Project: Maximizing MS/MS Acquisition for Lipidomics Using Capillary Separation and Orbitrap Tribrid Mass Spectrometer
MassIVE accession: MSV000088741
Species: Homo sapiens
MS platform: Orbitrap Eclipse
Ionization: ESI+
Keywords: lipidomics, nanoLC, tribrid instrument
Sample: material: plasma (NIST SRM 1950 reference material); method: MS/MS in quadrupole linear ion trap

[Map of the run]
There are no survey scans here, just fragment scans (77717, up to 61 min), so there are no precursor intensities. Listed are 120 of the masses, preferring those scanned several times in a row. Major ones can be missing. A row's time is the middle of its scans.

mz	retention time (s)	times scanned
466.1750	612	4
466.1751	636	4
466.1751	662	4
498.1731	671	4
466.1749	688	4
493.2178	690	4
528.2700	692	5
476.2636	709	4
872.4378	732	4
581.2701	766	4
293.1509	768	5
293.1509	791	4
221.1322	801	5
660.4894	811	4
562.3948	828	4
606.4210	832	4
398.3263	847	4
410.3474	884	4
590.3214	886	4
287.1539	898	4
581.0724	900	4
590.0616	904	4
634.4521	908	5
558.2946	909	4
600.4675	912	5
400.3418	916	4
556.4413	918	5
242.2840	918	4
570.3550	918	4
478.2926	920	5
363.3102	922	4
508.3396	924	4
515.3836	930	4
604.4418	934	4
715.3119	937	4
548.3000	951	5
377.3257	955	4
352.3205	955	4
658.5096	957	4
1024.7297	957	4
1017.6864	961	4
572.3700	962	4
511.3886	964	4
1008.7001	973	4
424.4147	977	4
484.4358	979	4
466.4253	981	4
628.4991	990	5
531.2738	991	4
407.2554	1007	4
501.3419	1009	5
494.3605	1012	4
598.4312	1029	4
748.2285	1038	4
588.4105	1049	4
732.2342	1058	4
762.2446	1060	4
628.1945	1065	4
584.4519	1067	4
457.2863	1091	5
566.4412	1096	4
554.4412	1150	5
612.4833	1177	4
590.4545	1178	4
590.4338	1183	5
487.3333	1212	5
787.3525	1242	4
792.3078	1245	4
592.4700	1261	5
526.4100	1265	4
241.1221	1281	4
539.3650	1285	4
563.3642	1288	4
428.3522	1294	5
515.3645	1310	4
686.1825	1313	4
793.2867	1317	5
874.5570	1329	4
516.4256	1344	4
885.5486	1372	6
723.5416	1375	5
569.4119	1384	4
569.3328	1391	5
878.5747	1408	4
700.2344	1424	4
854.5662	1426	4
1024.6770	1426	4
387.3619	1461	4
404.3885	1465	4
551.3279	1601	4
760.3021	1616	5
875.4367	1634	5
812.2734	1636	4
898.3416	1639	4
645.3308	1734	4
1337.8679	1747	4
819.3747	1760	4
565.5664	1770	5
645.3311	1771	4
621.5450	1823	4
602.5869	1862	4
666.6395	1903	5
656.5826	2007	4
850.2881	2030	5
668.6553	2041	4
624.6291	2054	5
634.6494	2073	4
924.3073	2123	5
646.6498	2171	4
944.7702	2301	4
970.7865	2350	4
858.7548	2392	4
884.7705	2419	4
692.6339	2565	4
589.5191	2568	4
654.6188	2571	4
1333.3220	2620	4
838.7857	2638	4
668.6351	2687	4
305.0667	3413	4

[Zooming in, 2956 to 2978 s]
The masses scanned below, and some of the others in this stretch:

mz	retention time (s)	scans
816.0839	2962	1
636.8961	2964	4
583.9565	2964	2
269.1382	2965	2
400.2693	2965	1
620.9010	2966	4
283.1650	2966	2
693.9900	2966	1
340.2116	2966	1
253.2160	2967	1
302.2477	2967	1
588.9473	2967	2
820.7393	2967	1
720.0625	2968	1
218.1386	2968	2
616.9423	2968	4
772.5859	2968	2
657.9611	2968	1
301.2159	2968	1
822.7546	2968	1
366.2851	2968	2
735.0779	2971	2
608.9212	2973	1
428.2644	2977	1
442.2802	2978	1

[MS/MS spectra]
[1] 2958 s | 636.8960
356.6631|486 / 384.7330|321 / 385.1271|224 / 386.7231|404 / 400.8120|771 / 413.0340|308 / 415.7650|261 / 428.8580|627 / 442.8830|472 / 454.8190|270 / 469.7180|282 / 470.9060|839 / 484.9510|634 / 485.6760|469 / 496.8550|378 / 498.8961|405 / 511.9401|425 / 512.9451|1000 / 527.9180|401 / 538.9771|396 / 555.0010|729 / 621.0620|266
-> Reads as inorganic or metal-containing ion. Estimated probability 0.65.

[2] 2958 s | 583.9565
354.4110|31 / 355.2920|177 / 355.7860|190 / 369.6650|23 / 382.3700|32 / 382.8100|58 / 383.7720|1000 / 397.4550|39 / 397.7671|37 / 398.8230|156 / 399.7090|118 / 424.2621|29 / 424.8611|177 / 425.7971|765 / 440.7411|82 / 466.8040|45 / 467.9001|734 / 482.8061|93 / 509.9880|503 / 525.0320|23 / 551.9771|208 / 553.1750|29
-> Reads as inorganic or metal-containing ion. Estimated probability 0.65.

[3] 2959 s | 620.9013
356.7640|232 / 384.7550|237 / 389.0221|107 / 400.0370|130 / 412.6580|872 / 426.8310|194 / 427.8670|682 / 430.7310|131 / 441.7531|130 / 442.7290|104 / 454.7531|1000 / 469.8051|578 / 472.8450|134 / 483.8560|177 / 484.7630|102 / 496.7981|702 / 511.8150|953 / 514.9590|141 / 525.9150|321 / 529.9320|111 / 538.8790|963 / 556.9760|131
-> Reads as inorganic or metal-containing ion. Estimated probability 0.65.

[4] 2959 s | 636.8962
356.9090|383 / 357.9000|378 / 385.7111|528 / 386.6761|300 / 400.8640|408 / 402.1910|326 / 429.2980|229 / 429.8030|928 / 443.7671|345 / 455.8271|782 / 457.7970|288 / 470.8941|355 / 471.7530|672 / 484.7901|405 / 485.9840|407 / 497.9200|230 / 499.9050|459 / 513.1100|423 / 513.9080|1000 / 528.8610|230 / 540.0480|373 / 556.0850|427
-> Reads as inorganic or metal-containing ion. Estimated probability 0.65.

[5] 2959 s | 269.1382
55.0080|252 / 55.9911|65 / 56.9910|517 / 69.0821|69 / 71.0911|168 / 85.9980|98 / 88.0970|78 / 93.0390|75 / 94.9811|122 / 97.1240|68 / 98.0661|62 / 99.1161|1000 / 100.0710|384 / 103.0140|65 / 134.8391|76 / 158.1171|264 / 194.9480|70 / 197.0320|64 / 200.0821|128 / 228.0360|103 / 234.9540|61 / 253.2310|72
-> Ion formula probably C14H21O5+. Much of the strong signal is not assigned to this ion.

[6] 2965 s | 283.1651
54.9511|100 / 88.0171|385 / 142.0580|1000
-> Ion formula probably C14H23N2O4+. A better scan would help confirm this. Much of the strong signal is not assigned to this ion.

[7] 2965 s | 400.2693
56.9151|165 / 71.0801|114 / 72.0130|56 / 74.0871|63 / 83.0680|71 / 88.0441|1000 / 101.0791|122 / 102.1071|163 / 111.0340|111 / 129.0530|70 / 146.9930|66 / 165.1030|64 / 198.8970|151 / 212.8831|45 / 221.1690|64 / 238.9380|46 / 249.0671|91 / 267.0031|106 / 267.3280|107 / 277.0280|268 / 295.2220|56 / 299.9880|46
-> Ion formula probably C21H38NO6+. A better scan would help confirm this. Much of the strong signal is not assigned to this ion.

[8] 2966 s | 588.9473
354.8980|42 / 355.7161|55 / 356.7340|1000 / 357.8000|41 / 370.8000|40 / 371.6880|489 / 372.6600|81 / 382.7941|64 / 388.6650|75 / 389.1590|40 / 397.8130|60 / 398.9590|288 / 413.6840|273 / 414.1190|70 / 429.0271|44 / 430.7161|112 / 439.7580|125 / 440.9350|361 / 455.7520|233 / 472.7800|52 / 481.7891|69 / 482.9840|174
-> Reads as inorganic or metal-containing ion. Estimated probability 0.65.

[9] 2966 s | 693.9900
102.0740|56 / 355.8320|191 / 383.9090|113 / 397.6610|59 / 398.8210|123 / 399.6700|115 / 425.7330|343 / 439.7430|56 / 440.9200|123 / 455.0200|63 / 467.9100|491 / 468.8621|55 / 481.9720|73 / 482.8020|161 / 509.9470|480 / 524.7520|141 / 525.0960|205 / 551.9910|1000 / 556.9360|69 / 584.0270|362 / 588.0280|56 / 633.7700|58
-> Reads as inorganic or metal-containing ion. Estimated probability 0.65.

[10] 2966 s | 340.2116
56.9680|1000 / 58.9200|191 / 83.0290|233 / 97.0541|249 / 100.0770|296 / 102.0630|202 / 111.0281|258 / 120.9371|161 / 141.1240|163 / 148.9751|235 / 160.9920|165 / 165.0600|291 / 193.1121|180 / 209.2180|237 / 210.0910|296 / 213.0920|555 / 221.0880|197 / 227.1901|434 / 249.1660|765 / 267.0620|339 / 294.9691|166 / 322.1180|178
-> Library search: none. Formula: undetermined.

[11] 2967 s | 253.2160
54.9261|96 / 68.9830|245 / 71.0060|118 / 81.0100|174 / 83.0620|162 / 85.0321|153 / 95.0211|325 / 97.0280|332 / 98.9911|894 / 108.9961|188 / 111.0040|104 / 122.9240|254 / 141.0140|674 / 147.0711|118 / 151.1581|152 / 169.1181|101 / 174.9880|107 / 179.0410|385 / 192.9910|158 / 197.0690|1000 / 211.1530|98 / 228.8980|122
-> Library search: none. Formula: undetermined.

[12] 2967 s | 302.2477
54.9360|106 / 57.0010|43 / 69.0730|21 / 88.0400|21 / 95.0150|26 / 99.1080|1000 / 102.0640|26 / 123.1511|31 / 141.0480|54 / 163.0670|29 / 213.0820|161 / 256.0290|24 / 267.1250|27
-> Ion formula probably C20H32NO+. Much of the strong signal is not assigned to this ion.

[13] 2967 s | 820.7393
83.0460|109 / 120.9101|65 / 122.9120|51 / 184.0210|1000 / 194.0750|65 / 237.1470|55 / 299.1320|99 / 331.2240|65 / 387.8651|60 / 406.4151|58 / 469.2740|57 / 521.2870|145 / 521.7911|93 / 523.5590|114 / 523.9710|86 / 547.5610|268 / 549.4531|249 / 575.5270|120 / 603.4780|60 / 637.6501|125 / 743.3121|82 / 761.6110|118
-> Ion formula probably C51H98NO6+. Much of the strong signal is not assigned to this ion.

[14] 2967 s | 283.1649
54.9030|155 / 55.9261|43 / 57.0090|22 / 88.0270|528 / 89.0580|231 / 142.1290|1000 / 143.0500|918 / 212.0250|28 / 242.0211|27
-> Ion formula probably C14H23N2O4+. A better scan would help confirm this.

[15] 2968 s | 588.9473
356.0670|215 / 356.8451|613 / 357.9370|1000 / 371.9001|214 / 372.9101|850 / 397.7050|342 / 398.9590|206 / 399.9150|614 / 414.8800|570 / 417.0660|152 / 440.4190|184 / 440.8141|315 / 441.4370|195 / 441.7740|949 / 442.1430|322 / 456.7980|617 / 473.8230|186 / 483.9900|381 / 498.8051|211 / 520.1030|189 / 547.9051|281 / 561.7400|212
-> Reads as inorganic or metal-containing ion. Estimated probability 0.65.

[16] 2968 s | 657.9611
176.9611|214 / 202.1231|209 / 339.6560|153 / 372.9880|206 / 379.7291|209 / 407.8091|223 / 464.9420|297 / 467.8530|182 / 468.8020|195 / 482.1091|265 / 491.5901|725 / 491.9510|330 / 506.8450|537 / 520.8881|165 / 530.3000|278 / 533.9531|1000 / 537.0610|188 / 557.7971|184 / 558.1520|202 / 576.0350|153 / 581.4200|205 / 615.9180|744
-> Reads as inorganic or metal-containing ion. Estimated probability 0.65.

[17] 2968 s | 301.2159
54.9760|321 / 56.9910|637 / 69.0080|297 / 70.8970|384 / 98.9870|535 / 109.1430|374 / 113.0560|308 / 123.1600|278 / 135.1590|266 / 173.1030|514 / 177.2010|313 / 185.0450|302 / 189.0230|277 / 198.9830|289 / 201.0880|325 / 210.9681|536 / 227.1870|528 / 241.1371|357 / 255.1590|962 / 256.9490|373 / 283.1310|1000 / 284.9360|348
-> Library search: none. Formula: undetermined.

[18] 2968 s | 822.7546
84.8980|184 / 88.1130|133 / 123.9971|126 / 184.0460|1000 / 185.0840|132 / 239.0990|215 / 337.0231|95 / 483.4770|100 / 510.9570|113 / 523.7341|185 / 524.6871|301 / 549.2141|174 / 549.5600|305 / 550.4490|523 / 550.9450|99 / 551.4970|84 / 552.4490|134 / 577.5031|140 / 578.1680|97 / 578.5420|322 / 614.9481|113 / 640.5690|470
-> Ion formula probably C51H100NO6+. Much of the strong signal is not assigned to this ion.

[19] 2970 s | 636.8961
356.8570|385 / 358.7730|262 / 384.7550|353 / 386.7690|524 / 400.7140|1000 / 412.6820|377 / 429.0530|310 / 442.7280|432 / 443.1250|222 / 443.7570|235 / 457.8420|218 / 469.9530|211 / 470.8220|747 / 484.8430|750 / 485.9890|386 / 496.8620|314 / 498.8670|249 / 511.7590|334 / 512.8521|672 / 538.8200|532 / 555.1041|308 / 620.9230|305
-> Reads as inorganic or metal-containing ion. Estimated probability 0.65.

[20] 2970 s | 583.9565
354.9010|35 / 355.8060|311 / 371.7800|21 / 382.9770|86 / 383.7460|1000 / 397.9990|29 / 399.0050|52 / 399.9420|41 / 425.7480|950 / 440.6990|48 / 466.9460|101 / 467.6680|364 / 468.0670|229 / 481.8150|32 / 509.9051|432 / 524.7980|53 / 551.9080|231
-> Reads as inorganic or metal-containing ion. Estimated probability 0.65.

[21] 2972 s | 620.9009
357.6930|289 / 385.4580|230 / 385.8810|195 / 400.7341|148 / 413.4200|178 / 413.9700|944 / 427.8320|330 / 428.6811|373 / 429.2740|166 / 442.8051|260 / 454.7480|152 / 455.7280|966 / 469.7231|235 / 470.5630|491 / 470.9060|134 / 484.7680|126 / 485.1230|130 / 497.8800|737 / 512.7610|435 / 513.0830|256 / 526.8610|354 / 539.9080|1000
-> Reads as inorganic or metal-containing ion. Estimated probability 0.65.

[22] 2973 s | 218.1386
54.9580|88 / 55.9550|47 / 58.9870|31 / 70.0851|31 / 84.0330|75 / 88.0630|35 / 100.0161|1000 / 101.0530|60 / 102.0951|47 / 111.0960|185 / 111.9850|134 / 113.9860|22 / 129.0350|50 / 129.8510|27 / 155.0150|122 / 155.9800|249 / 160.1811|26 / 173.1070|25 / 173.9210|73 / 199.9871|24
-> Ion formula probably C10H20NO4+. Estimated probability 0.85.

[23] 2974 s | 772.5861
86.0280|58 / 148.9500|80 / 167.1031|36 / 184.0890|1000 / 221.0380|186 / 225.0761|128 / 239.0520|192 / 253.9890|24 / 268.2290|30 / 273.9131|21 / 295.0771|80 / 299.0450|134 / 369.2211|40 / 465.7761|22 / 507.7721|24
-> Ion formula probably C43H83NO8P+.
Peak assignments: m/z 225.0761 C11H13O5+; m/z 369.2211 C27H29O+

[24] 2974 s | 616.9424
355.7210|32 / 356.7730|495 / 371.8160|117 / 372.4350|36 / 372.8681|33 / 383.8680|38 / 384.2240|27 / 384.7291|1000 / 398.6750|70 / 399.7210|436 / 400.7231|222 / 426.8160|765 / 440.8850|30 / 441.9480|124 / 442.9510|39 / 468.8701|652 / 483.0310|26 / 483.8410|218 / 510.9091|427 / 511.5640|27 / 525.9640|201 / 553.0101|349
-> Reads as inorganic or metal-containing ion. Estimated probability 0.65.

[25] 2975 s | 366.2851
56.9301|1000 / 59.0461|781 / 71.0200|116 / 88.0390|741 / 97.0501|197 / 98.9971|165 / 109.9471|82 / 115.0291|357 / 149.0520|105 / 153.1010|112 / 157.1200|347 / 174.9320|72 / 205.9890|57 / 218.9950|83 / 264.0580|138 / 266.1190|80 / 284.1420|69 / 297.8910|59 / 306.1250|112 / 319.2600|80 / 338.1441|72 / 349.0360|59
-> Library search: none. Formula: undetermined.

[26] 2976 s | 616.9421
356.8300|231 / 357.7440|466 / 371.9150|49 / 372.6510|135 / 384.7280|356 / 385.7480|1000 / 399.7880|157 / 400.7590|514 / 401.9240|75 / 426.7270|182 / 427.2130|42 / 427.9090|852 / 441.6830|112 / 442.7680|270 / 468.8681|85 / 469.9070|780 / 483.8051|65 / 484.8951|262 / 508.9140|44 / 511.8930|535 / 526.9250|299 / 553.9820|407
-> Reads as inorganic or metal-containing ion. Estimated probability 0.65.

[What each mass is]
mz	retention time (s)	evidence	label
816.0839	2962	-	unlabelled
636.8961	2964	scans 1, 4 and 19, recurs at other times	probably an inorganic or metal-containing ion (perhaps background, or a peak's tail)
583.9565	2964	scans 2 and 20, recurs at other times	probably an inorganic or metal-containing ion (perhaps background, or a peak's tail)
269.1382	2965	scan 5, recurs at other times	tentatively C14H21O5+ (the spectrum may be mixed) (perhaps background, or a peak's tail)
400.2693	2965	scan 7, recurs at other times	tentatively C21H38NO6+ (the spectrum may be mixed) (perhaps background, or a peak's tail)
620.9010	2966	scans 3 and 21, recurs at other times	probably an inorganic or metal-containing ion (perhaps background, or a peak's tail)
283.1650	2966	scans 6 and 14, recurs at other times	tentatively C14H23N2O4+ (the spectrum may be mixed) (perhaps background, or a peak's tail)
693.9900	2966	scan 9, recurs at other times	probably an inorganic or metal-containing ion (perhaps background, or a peak's tail)
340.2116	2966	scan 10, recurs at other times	unlabelled (perhaps background, or a peak's tail)
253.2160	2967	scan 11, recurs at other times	unlabelled (perhaps background, or a peak's tail)
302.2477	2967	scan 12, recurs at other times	tentatively C20H32NO+ (the spectrum may be mixed) (perhaps background, or a peak's tail)
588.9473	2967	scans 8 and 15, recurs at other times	probably an inorganic or metal-containing ion (perhaps background, or a peak's tail)
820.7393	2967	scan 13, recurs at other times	tentatively C51H98NO6+ (the spectrum may be mixed) (perhaps background, or a peak's tail)
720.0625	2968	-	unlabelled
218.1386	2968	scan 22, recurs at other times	tentatively C10H20NO4+ (perhaps background, or a peak's tail)
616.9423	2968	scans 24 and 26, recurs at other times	probably an inorganic or metal-containing ion (perhaps background, or a peak's tail)
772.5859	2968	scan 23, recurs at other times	tentatively C43H83NO8P+ (perhaps background, or a peak's tail)
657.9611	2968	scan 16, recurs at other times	probably an inorganic or metal-containing ion (perhaps background, or a peak's tail)
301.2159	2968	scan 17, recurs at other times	unlabelled (perhaps background, or a peak's tail)
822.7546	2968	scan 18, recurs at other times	tentatively C51H100NO6+ (the spectrum may be mixed) (perhaps background, or a peak's tail)
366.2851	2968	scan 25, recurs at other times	unlabelled (perhaps background, or a peak's tail)
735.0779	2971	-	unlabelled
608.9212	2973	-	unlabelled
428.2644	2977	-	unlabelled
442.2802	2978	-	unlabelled